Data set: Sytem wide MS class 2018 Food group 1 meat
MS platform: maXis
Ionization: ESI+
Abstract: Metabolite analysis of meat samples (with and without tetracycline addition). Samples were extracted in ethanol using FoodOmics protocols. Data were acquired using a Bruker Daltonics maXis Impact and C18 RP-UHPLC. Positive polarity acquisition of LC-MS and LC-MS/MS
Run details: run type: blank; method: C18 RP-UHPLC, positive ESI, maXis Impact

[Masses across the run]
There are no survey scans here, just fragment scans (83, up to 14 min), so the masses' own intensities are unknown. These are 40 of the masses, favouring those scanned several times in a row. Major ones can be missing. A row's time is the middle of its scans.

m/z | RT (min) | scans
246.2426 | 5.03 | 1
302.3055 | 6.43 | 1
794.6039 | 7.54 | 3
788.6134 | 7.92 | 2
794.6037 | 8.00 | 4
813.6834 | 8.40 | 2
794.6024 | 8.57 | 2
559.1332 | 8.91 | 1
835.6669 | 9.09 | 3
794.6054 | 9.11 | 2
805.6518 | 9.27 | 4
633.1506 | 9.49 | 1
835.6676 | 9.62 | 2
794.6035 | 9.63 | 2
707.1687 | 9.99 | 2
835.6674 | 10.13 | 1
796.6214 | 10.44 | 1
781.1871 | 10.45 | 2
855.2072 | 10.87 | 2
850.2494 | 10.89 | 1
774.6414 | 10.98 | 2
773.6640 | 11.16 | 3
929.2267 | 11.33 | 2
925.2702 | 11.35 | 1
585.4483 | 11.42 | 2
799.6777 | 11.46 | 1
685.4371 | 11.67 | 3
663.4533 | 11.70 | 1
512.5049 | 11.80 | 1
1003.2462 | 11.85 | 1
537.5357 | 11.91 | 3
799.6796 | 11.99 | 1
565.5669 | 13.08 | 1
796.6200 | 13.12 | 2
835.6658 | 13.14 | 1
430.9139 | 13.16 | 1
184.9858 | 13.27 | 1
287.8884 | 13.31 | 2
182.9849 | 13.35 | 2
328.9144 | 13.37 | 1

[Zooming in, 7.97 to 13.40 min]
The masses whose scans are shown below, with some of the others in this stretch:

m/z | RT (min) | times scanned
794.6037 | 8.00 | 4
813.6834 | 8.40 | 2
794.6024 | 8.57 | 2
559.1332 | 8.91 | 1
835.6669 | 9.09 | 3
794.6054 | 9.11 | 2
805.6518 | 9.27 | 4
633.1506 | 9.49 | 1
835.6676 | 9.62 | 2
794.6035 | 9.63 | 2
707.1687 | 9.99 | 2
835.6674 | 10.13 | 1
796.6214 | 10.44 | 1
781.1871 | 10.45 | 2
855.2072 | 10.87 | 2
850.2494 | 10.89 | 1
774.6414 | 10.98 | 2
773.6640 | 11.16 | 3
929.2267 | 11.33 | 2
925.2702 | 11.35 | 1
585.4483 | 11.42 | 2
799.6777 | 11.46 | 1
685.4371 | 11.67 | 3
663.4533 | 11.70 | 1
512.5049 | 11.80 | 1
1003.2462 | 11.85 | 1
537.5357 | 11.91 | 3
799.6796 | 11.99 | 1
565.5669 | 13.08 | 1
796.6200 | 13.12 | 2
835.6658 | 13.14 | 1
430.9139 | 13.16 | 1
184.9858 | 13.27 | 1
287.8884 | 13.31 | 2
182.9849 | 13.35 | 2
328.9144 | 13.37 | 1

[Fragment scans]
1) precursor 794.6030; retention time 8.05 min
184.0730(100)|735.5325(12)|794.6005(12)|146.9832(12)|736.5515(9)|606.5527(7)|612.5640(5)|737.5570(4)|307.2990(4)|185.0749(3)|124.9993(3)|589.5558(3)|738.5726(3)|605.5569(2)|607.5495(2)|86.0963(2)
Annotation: Ion C46H85NO7P+, likely [M+H]+ of C46H84NO7P; structure open. Confidence 0.74. Likely class: Glycerophospholipids. This scan alone may not settle the call.
Fragment ions:
- m/z 794.6005 C46H85NO7P+ (precursor)
- m/z 735.5325 C43H76O7P+ (C3H9N lost)
- m/z 184.0730 C5H15NO4P+

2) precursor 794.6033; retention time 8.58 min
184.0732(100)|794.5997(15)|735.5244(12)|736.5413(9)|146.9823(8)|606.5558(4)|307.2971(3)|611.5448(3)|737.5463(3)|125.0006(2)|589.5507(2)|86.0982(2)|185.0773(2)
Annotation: A weak lead: PC O-38:5, C46H84NO7P, [M+H]+. This scan alone may not settle the call. Confidence 0.51.
Fragment ions:
- m/z 794.5997 C46H85NO7P+ (precursor)
- m/z 606.5558 C35H77NO4P+ (C11H8O3 lost)
- m/z 184.0732 C5H15NO4P+

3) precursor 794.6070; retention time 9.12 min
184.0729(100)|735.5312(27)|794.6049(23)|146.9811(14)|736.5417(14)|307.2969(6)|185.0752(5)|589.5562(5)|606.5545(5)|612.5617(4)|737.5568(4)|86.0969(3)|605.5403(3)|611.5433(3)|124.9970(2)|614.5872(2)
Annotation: Ion C46H85NO7P+, likely [M+H]+ of C46H84NO7P; structure open. This scan alone may not settle the call. Confidence 0.86.
Fragment ions:
- m/z 794.6049 C46H85NO7P+ (precursor)
- m/z 736.5417 C43H77O7P+•
- m/z 735.5312 C43H76O7P+ (C3H9N lost)
- m/z 589.5562 C39H73O3+
- m/z 184.0729 C5H15NO4P+

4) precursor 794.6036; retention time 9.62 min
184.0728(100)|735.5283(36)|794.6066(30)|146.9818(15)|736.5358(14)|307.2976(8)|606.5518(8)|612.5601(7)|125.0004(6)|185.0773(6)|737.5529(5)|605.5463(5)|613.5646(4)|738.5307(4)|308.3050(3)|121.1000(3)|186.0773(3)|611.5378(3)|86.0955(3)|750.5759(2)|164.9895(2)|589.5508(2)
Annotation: Ion C46H85NO7P+, likely [M+H]+ of C46H84NO7P; structure open. This scan alone may not settle the call. Confidence 0.87.
Fragment ions:
- m/z 794.6066 C46H85NO7P+ (precursor)
- m/z 735.5283 C43H76O7P+ (C3H9N lost)
- m/z 184.0728 C5H15NO4P+
- m/z 125.0004 C2H6O4P+

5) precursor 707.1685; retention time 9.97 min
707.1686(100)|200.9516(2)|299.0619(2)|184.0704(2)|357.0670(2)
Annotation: Likely siloxane background ion. This scan alone may not settle the call. Confidence 0.93.

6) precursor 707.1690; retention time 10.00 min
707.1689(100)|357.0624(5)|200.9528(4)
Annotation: Likely siloxane background ion. This scan alone may not settle the call. Confidence 0.93.

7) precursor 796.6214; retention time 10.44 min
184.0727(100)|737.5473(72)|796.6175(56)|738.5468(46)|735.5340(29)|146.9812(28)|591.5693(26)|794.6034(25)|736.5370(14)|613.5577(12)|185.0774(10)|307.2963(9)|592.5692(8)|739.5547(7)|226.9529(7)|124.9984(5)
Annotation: Best ion formula, uncertain: C44H88NNaO7P+. Confidence 0.80.
Fragment ions:
- m/z 796.6175 C44H88NNaO7P+ (precursor)
- m/z 737.5473 C41H79NaO7P+ (C3H9N lost)
- m/z 613.5577 C41H73O3+
- m/z 307.2963 C19H40NaO+
- m/z 146.9812 C2H5NaO4P+

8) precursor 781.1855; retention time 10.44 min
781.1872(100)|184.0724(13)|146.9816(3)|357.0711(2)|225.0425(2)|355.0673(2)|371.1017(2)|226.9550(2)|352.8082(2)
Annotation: Likely siloxane background ion. This scan alone may not settle the call. Confidence 0.93.

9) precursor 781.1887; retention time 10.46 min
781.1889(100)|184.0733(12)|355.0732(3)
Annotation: Likely siloxane background ion. This scan alone may not settle the call. Confidence 0.93.

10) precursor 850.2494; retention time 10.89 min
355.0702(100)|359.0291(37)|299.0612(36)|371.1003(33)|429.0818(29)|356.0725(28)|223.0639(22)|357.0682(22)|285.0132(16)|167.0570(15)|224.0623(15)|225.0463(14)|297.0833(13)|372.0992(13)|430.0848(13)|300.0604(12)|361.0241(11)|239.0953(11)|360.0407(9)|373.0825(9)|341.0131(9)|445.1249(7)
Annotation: Likely siloxane background ion. Confidence 0.95.

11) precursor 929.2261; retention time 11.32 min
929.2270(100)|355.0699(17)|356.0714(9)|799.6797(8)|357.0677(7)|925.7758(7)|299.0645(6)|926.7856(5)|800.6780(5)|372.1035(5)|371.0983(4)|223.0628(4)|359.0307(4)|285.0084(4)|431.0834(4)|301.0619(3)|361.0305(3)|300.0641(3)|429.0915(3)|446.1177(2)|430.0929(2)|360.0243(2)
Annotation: Likely siloxane background ion. Confidence 0.95.

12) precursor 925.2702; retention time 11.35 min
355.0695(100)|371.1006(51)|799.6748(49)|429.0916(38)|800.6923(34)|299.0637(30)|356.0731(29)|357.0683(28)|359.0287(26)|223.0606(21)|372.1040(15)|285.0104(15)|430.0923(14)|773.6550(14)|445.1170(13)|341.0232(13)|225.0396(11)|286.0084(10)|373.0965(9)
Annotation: Likely siloxane background ion. Confidence 0.95.

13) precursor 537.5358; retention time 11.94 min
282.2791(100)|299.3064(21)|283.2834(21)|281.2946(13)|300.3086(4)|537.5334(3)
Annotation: Tentatively N-[2-(hexadecanoylamino)ethyl]hexadecanamide, CCCCCCCCCCCCCCCC(=O)NCCNC(=O)CCCCCCCCCCCCCCC or a related isomer (C34H68N2O2, [M+H]+). Confidence 0.68.
Fragment ions:
- m/z 537.5334 C34H69N2O2+ (precursor)
- m/z 299.3064 C18H39N2O+
- m/z 282.2791 C18H36NO+
- m/z 281.2946 C18H37N2+

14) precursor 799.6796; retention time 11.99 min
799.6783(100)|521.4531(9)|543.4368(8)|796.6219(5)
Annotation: Ion C49H92NaO6+, likely [M+Na]+ of C49H92O6; structure open. Confidence 0.75.
Fragment ions:
- m/z 799.6783 C49H92NaO6+ (precursor)
- m/z 543.4368 C33H60NaO4+
- m/z 521.4531 C31H62NaO4+

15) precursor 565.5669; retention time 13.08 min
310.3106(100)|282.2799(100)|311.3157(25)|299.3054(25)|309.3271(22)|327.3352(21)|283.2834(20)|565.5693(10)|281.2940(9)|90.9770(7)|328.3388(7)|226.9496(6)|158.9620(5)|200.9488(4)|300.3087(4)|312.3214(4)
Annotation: Tentatively N-[2-(hexadecanoylamino)ethyl]octadecanamide, CCCCCCCCCCCCCCCCCC(=O)NCCNC(=O)CCCCCCCCCCCCCCC or a related isomer (C36H72N2O2, [M+H]+). Confidence 0.56. Likely class: Fatty Acyls.
Fragment ions:
- m/z 565.5693 C36H73N2O2+ (precursor)
- m/z 327.3352 C20H43N2O+
- m/z 310.3106 C20H40NO+
- m/z 309.3271 C20H41N2+
- m/z 299.3054 C18H39N2O+
- m/z 282.2799 C18H36NO+
- m/z 281.2940 C18H37N2+

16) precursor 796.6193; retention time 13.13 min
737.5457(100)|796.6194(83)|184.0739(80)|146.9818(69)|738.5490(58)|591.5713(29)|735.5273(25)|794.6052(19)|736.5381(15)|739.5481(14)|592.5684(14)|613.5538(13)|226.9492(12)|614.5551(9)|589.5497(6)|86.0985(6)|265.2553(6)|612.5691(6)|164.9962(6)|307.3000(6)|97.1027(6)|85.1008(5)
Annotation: Best ion formula, uncertain: C44H88NNaO7P+. Confidence 0.80.
Fragment ions:
- m/z 796.6194 C44H88NNaO7P+ (precursor)
- m/z 737.5457 C41H79NaO7P+ (C3H9N lost)
- m/z 307.3000 C21H39O+
- m/z 146.9818 C2H5NaO4P+
- m/z 85.1008 C6H13+

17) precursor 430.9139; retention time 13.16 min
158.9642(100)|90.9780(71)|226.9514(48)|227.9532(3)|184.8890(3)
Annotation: Likely salt cluster ion. Confidence 0.84.

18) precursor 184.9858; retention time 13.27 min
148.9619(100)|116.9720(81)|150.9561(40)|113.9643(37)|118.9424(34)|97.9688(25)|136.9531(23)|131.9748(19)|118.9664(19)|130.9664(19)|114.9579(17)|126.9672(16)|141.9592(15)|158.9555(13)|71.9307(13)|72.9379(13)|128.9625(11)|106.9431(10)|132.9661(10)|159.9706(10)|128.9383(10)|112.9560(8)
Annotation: Likely inorganic or metal-containing ion. Confidence 0.80.

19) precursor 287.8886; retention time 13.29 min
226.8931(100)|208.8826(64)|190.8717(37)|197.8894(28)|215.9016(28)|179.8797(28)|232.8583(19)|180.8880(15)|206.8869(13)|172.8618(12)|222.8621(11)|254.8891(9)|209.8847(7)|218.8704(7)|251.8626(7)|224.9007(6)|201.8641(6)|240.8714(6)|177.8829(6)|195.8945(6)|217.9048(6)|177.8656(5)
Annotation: Likely inorganic or metal-containing ion. Confidence 0.80.

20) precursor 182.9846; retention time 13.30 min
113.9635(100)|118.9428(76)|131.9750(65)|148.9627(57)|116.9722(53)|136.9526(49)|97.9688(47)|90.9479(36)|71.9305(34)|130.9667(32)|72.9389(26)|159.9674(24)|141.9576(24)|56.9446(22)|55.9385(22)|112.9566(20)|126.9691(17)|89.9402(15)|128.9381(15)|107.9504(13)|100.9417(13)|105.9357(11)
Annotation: Likely inorganic or metal-containing ion. Confidence 0.80.

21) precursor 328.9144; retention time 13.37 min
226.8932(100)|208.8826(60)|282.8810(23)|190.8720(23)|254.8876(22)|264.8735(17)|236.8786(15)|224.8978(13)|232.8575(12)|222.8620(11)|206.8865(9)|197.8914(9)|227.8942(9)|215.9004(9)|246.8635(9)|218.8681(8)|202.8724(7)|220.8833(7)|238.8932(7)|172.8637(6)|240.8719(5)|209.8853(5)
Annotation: Likely inorganic or metal-containing ion. Confidence 0.80.

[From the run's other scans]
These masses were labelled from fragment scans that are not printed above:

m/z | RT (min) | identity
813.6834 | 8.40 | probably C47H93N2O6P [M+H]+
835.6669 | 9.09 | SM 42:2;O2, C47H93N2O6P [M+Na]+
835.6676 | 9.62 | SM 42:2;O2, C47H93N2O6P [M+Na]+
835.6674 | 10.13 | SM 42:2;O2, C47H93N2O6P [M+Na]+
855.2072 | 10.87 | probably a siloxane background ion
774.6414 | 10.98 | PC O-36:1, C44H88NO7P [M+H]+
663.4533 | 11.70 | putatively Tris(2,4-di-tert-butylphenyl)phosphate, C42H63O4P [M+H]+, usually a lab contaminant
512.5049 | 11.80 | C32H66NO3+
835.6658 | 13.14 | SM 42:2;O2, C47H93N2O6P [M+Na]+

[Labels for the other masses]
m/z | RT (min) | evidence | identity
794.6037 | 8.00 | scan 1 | probably C46H84NO7P [M+H]+
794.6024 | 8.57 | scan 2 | tentatively PC O-38:5, C46H84NO7P [M+H]+
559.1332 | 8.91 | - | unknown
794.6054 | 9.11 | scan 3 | probably C46H84NO7P [M+H]+
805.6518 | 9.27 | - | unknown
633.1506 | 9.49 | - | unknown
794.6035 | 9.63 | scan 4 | probably C46H84NO7P [M+H]+
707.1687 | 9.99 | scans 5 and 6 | probably a siloxane background ion
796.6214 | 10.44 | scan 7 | tentatively C44H88NNaO7P+
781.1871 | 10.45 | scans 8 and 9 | probably a siloxane background ion
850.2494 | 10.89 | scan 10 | probably a siloxane background ion
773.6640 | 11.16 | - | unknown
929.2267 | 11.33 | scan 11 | probably a siloxane background ion
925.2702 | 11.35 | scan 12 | probably a siloxane background ion
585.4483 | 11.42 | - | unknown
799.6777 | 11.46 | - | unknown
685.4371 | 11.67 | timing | probably [M+Na]+ of the molecule that gives 663.4533 (putatively Tris(2,4-di-tert-butylphenyl)phosphate), usually a lab contaminant
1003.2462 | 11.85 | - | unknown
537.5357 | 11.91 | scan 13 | tentatively N-[2-(hexadecanoylamino)ethyl]hexadecanamide or an isomer, C34H68N2O2 [M+H]+, usually a lab contaminant
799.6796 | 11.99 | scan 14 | probably C49H92O6 [M+Na]+
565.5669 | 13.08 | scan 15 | tentatively N-[2-(hexadecanoylamino)ethyl]octadecanamide or an isomer, C36H72N2O2 [M+H]+, usually a lab contaminant
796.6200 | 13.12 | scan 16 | tentatively C44H88NNaO7P+
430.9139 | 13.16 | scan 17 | probably a salt cluster ion
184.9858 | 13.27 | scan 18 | probably an inorganic or metal-containing ion
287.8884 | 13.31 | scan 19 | probably an inorganic or metal-containing ion
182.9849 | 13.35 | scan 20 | probably an inorganic or metal-containing ion
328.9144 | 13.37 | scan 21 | probably an inorganic or metal-containing ion

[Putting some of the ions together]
- At 11.70 min, 2 masses probably come from one molecule, putatively Tris(2,4-di-tert-butylphenyl)phosphate (C42H63O4P), usually a lab contaminant: 663.4533 [M+H]+ and 685.4371 [M+Na]+.